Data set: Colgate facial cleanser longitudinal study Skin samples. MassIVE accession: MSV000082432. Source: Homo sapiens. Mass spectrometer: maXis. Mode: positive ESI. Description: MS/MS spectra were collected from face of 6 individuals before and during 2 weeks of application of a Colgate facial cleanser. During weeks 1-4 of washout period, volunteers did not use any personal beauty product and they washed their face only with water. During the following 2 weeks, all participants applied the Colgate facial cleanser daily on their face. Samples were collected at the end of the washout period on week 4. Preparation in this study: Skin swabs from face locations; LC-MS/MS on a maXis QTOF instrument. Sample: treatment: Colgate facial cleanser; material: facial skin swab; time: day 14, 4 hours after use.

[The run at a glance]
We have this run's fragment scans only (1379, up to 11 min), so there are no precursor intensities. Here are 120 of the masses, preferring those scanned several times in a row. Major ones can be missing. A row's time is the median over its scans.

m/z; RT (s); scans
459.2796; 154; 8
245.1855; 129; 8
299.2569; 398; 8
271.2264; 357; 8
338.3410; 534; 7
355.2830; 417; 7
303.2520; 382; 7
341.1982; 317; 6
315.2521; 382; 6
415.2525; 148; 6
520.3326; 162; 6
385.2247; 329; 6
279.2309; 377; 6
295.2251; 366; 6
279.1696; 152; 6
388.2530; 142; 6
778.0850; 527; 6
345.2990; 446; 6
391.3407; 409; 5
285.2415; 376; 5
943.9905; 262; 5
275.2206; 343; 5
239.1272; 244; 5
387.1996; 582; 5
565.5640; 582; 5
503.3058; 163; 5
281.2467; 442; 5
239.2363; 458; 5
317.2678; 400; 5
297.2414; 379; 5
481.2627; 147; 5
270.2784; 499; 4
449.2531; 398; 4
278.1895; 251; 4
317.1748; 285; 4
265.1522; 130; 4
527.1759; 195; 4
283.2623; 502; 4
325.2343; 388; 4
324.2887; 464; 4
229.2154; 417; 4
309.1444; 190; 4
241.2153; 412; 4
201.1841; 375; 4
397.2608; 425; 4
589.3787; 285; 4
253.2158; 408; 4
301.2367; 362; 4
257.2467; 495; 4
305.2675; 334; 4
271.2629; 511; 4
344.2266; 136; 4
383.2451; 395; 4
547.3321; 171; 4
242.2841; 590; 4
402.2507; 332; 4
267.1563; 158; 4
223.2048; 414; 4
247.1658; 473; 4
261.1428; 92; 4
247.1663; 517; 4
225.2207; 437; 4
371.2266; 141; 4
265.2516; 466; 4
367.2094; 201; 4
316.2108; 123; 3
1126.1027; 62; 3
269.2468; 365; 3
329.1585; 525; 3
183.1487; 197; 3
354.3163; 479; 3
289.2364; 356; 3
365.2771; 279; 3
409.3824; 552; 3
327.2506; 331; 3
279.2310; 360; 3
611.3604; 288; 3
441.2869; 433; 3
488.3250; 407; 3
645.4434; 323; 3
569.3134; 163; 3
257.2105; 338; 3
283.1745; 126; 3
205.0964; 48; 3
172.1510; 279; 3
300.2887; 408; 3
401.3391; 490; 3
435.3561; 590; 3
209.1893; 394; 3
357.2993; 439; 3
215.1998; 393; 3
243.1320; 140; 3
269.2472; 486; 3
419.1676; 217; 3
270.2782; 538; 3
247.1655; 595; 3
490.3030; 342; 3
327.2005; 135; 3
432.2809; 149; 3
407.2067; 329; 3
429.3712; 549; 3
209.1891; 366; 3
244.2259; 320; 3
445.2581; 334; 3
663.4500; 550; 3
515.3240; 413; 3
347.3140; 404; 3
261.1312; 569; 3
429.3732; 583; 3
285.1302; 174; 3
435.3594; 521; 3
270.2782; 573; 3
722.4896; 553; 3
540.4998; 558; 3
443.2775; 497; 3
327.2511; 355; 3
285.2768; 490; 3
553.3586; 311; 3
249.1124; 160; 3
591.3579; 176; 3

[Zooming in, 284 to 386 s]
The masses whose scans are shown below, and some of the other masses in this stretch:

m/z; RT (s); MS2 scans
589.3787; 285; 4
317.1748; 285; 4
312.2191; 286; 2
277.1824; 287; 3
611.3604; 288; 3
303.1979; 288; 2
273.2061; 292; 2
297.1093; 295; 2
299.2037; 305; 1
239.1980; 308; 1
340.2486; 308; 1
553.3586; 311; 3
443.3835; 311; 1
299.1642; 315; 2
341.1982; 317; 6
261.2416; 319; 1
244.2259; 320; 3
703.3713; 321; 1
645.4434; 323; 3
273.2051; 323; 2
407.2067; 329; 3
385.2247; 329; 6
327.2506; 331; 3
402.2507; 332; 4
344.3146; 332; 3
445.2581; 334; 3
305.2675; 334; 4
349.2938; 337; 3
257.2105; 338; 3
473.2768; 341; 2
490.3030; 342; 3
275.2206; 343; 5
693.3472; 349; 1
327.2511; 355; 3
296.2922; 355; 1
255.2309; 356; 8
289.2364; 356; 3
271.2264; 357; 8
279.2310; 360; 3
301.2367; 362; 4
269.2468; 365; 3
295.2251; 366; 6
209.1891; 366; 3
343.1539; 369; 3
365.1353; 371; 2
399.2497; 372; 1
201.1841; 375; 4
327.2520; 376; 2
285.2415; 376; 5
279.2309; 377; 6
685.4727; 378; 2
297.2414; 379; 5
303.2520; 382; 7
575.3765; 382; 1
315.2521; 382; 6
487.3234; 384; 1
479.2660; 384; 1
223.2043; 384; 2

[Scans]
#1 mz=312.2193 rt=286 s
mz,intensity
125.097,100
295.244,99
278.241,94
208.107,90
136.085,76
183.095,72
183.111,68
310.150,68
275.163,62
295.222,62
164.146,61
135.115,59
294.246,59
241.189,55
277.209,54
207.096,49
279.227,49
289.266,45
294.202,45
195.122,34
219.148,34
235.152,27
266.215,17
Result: Best ion formula, uncertain: C14H34NO4S+. Another ion of the same compound would help confirm this. Much of the strong signal is not assigned to this ion.

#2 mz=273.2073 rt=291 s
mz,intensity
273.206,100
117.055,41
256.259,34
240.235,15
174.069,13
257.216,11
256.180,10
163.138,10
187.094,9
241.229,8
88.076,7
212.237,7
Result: Neutral losses: NH3 to 256.180. Low-mass fragments fit 117.055 C5H9O3+.

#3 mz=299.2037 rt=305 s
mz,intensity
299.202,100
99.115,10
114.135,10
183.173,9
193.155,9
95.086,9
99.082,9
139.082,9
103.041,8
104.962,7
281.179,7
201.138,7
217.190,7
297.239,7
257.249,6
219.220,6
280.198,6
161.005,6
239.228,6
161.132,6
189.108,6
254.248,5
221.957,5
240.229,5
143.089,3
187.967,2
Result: Low-mass fragments fit 99.115 C7H15+, 95.086 C7H11+.

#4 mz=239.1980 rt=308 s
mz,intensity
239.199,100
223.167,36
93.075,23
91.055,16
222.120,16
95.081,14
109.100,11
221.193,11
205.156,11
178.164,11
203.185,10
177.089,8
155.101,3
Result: The ion is C15H27O2+. This scan alone may not settle the call.

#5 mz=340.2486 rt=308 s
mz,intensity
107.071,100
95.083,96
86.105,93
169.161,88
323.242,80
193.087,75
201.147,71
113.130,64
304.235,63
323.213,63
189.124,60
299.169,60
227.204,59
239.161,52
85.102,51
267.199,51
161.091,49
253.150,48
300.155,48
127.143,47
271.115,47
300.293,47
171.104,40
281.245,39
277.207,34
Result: Best ion formula, uncertain: C19H34NO4+. Much of the strong signal is not assigned to this ion.

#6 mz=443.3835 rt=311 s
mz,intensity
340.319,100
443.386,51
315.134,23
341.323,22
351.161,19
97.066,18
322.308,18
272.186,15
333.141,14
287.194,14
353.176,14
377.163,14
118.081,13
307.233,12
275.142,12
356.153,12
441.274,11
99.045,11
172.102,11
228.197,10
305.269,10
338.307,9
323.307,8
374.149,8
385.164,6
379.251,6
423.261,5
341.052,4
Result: Ranked ion formulas (unconfirmed): C25H51N2O4+ 0.23.

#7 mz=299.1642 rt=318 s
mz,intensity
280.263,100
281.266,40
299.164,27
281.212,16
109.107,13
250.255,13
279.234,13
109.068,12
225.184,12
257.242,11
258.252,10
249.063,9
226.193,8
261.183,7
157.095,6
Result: Best ion formula, uncertain: C19H23O3+. This scan alone may not settle the call. Much of the strong signal is not assigned to this ion.

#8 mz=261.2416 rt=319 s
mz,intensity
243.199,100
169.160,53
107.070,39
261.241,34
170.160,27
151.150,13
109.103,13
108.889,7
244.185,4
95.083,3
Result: The ion is C15H33O3+. This scan alone may not settle the call. Much of the strong signal is not assigned to this ion.

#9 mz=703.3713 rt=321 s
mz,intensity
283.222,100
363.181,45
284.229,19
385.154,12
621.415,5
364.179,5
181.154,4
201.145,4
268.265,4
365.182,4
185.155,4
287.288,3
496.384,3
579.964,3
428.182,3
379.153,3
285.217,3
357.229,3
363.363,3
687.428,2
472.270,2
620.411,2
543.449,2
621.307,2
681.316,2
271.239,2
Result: Best ion formula, uncertain: C30H64NaO12S2+.
Fragment ions:
  283.222 C15H32NaO3+
  621.415 C30H62NaO11+ loss of H2OS2

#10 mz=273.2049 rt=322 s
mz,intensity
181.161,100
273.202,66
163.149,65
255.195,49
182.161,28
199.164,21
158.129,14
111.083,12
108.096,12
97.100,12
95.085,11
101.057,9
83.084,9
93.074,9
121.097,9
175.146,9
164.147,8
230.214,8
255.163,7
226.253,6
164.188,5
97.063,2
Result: Neutral losses: H2O to 255.195. Low-mass fragments fit 97.100 C7H13+, 95.085 C7H11+, 83.084 C6H11+.

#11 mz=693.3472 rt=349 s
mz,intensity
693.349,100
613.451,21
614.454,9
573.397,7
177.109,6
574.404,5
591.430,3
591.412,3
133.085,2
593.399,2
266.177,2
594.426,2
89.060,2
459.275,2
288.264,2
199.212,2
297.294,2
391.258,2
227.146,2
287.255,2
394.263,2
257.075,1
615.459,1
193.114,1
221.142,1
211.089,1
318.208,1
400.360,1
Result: Low-mass fragments fit 89.060 C4H9O2+.

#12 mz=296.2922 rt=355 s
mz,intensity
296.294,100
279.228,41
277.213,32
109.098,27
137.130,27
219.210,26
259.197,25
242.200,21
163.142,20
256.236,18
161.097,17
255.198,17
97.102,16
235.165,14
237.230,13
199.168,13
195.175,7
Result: Best ion formula, uncertain: C19H38NO+. This scan alone may not settle the call.

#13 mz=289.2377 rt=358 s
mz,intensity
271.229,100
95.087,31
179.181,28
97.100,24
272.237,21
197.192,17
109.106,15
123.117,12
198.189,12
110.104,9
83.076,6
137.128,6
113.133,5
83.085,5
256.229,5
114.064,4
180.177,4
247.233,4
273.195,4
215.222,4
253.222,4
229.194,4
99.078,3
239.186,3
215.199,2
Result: Best ion formula, uncertain: C16H33O4+. This scan alone may not settle the call.

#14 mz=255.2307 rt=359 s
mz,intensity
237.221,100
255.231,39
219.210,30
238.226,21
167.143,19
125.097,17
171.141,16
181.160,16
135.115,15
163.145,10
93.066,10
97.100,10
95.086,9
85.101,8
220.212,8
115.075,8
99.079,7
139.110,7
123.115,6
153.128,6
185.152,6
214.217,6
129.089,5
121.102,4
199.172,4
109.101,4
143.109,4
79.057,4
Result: Likely the lipid FA 16:1 (C16H30O2, [M+H]+). This scan alone may not settle the call.
Fragment ions:
  85.101 C6H13+
  95.086 C7H11+
  99.079 C6H11O+
  109.101 C8H13+
  115.075 C6H11O2+
  121.102 C9H13+
  153.128 C10H17O+
  167.143 C11H19O+ loss of C5H12O
  185.152 C11H21O2+ loss of C5H10
  219.210 C16H27+ loss of 2 H2O
  237.221 C16H29O+ loss of H2O
  255.231 C16H31O2+ (precursor)

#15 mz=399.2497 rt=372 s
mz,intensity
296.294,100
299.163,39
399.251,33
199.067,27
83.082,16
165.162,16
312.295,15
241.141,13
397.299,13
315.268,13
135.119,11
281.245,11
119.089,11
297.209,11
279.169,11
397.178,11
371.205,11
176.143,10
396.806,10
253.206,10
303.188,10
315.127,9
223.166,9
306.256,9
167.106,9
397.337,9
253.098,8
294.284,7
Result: The ion is C18H40O7P+. This scan alone may not settle the call.

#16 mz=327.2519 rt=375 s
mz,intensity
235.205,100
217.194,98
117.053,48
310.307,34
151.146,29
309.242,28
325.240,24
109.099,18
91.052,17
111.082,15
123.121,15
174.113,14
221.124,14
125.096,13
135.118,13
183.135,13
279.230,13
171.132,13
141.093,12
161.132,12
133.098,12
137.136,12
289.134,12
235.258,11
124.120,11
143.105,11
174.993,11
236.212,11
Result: Tentatively the lipid MG 16:2 (C19H34O4, [M+H]+).
Fragment ions:
  111.082 C7H11O+
  117.053 C5H9O3+
  125.096 C8H13O+
  143.105 C8H15O2+
  161.132 C12H17+
  217.194 C16H25+
  235.205 C16H27O+ loss of C3H8O3
  279.230 C18H31O2+ loss of CH4O2
  309.242 C19H33O3+ loss of H2O

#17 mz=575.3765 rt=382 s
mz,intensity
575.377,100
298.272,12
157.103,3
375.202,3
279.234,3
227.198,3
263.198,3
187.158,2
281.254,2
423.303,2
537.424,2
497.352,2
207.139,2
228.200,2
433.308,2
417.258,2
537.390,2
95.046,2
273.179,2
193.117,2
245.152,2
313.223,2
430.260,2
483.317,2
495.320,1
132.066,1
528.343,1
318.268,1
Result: The ion is C28H56NaO10+. Another ion of the same compound would help confirm this.

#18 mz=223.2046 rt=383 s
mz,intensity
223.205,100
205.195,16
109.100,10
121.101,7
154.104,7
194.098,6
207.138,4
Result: Tentatively Bisabolol, CC(C)=CCCC(C)(O)C1CC=C(C)CC1 (C15H26O, [M+H]+).
Fragment ions:
  109.100 C8H13+
  121.101 C9H13+
  205.195 C15H25+ loss of H2O
  223.205 C15H27O+ (precursor)
Chance of each structure for C15H26O [M+H]+:
  Bisabolol, CC(C)=CCCC(C)(O)C1CC=C(C)CC1 0.52
  Guaiol(-), CC1CCC(C(C)(C)O)CC2=C1CCC2C 0.17
  4,7,7,10-tetramethyl-12-oxatricyclo[6.3.1.01,5]dodecane, CC1CC2OC3(CCC(C)C3CC2(C)C)C1 0.04
  not listed 0.27

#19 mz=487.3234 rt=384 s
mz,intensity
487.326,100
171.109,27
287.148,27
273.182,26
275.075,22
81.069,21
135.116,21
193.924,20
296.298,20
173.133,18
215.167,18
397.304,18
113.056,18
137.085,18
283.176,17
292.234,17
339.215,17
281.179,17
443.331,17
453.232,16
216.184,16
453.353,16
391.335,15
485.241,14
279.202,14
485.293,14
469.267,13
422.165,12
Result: Best ion formula, uncertain: C24H48NaO8+. Another ion of the same compound would help confirm this.

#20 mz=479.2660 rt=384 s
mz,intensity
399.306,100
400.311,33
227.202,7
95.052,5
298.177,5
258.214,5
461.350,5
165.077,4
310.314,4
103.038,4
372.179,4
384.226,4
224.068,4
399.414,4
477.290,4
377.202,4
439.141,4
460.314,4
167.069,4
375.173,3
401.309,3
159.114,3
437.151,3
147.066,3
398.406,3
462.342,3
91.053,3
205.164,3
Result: Best ion formula, uncertain: C21H44NaO8S+. Likely class: Organic sulfuric acids and derivatives. This scan alone may not settle the call.
Fragment ions:
  103.038 C4H7O3+
  165.077 C6H13O5+
  227.202 C14H27O2+
  399.306 C21H44NaO5+ loss of SO3
Chance of each structure for C21H44O8S [M+Na]+:
  CCCCCCCCCCCCCOCCOCCOCCOCCOS(=O)(=O)O 0.31
  not listed 0.69

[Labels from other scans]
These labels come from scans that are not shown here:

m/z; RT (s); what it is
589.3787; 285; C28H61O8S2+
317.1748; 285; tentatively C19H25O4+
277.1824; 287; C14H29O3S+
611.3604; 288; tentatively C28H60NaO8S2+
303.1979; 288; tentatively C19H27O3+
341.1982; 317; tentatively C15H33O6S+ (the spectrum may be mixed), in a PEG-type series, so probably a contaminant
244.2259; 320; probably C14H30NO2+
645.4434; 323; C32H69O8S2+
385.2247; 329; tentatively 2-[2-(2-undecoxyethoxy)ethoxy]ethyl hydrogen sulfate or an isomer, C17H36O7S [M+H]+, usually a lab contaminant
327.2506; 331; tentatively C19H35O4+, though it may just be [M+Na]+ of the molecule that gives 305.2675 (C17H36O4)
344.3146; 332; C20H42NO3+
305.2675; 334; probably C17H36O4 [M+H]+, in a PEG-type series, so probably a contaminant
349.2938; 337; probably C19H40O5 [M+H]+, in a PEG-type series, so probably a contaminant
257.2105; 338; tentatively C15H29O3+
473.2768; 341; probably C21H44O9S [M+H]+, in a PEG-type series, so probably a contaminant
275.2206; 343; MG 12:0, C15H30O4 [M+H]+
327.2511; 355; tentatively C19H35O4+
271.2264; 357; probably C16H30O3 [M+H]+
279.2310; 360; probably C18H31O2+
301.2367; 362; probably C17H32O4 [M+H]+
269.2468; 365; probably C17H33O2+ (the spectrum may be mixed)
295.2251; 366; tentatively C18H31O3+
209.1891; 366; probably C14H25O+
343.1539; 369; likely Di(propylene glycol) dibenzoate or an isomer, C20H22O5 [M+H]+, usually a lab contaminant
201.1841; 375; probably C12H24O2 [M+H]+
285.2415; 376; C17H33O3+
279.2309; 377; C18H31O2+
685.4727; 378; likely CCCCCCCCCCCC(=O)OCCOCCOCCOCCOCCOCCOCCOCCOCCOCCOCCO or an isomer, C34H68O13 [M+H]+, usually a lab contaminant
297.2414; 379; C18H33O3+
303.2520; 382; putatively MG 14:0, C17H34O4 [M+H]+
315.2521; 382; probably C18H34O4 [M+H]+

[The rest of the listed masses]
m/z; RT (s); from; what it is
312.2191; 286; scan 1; tentatively C14H34NO4S+ (the spectrum may be mixed)
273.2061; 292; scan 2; not assigned
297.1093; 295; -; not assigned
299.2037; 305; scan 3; not assigned
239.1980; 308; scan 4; probably C15H27O2+
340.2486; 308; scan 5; tentatively C19H34NO4+ (the spectrum may be mixed)
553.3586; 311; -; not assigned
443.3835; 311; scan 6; not assigned
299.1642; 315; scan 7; tentatively C19H23O3+ (the spectrum may be mixed)
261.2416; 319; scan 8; probably C15H33O3+ (the spectrum may be mixed), in a PEG-type series, so probably a contaminant
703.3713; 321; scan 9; tentatively C30H64NaO12S2+
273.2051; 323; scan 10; not assigned
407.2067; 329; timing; probably [M+Na]+ of the molecule that gives 385.2247 (C17H36O7S), usually a lab contaminant
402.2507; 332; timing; probably [M+NH4]+ of the molecule that gives 385.2247 (C17H36O7S), usually a lab contaminant
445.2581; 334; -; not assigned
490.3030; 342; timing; probably [M+NH4]+ of the molecule that gives 473.2768 (C21H44O9S), in a PEG-type series, so probably a contaminant
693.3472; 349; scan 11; not assigned
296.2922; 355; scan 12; tentatively C19H38NO+
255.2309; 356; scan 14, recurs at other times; likely FA 16:1, C16H30O2 [M+H]+ (perhaps background, or a peak's tail)
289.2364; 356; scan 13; tentatively C16H33O4+
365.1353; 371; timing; probably [M+Na]+ of the molecule that gives 343.1539 (likely Di(propylene glycol) dibenzoate or an isomer), usually a lab contaminant
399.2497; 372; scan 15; probably C18H40O7P+
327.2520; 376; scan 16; tentatively MG 16:2, C19H34O4 [M+H]+
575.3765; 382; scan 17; probably C28H56NaO10+
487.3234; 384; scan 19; tentatively C24H48NaO8+
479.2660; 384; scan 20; tentatively C21H44NaO8S+
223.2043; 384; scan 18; tentatively Bisabolol, C15H26O [M+H]+

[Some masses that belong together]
- At 329 s, 3 masses probably come from one molecule, tentatively 2-[2-(2-undecoxyethoxy)ethoxy]ethyl hydrogen sulfate or an isomer (C17H36O7S), usually a lab contaminant: 385.2247 [M+H]+, 407.2067 [M+Na]+ and 402.2507 [M+NH4]+.
- At 341 s, 2 masses probably come from one molecule, C21H44O9S, in a PEG-type series, so probably a contaminant: 473.2768 [M+H]+ and 490.3030 [M+NH4]+.
- At 369 s, 2 masses probably come from one molecule, likely Di(propylene glycol) dibenzoate or an isomer (C20H22O5), usually a lab contaminant: 343.1539 [M+H]+ and 365.1353 [M+Na]+.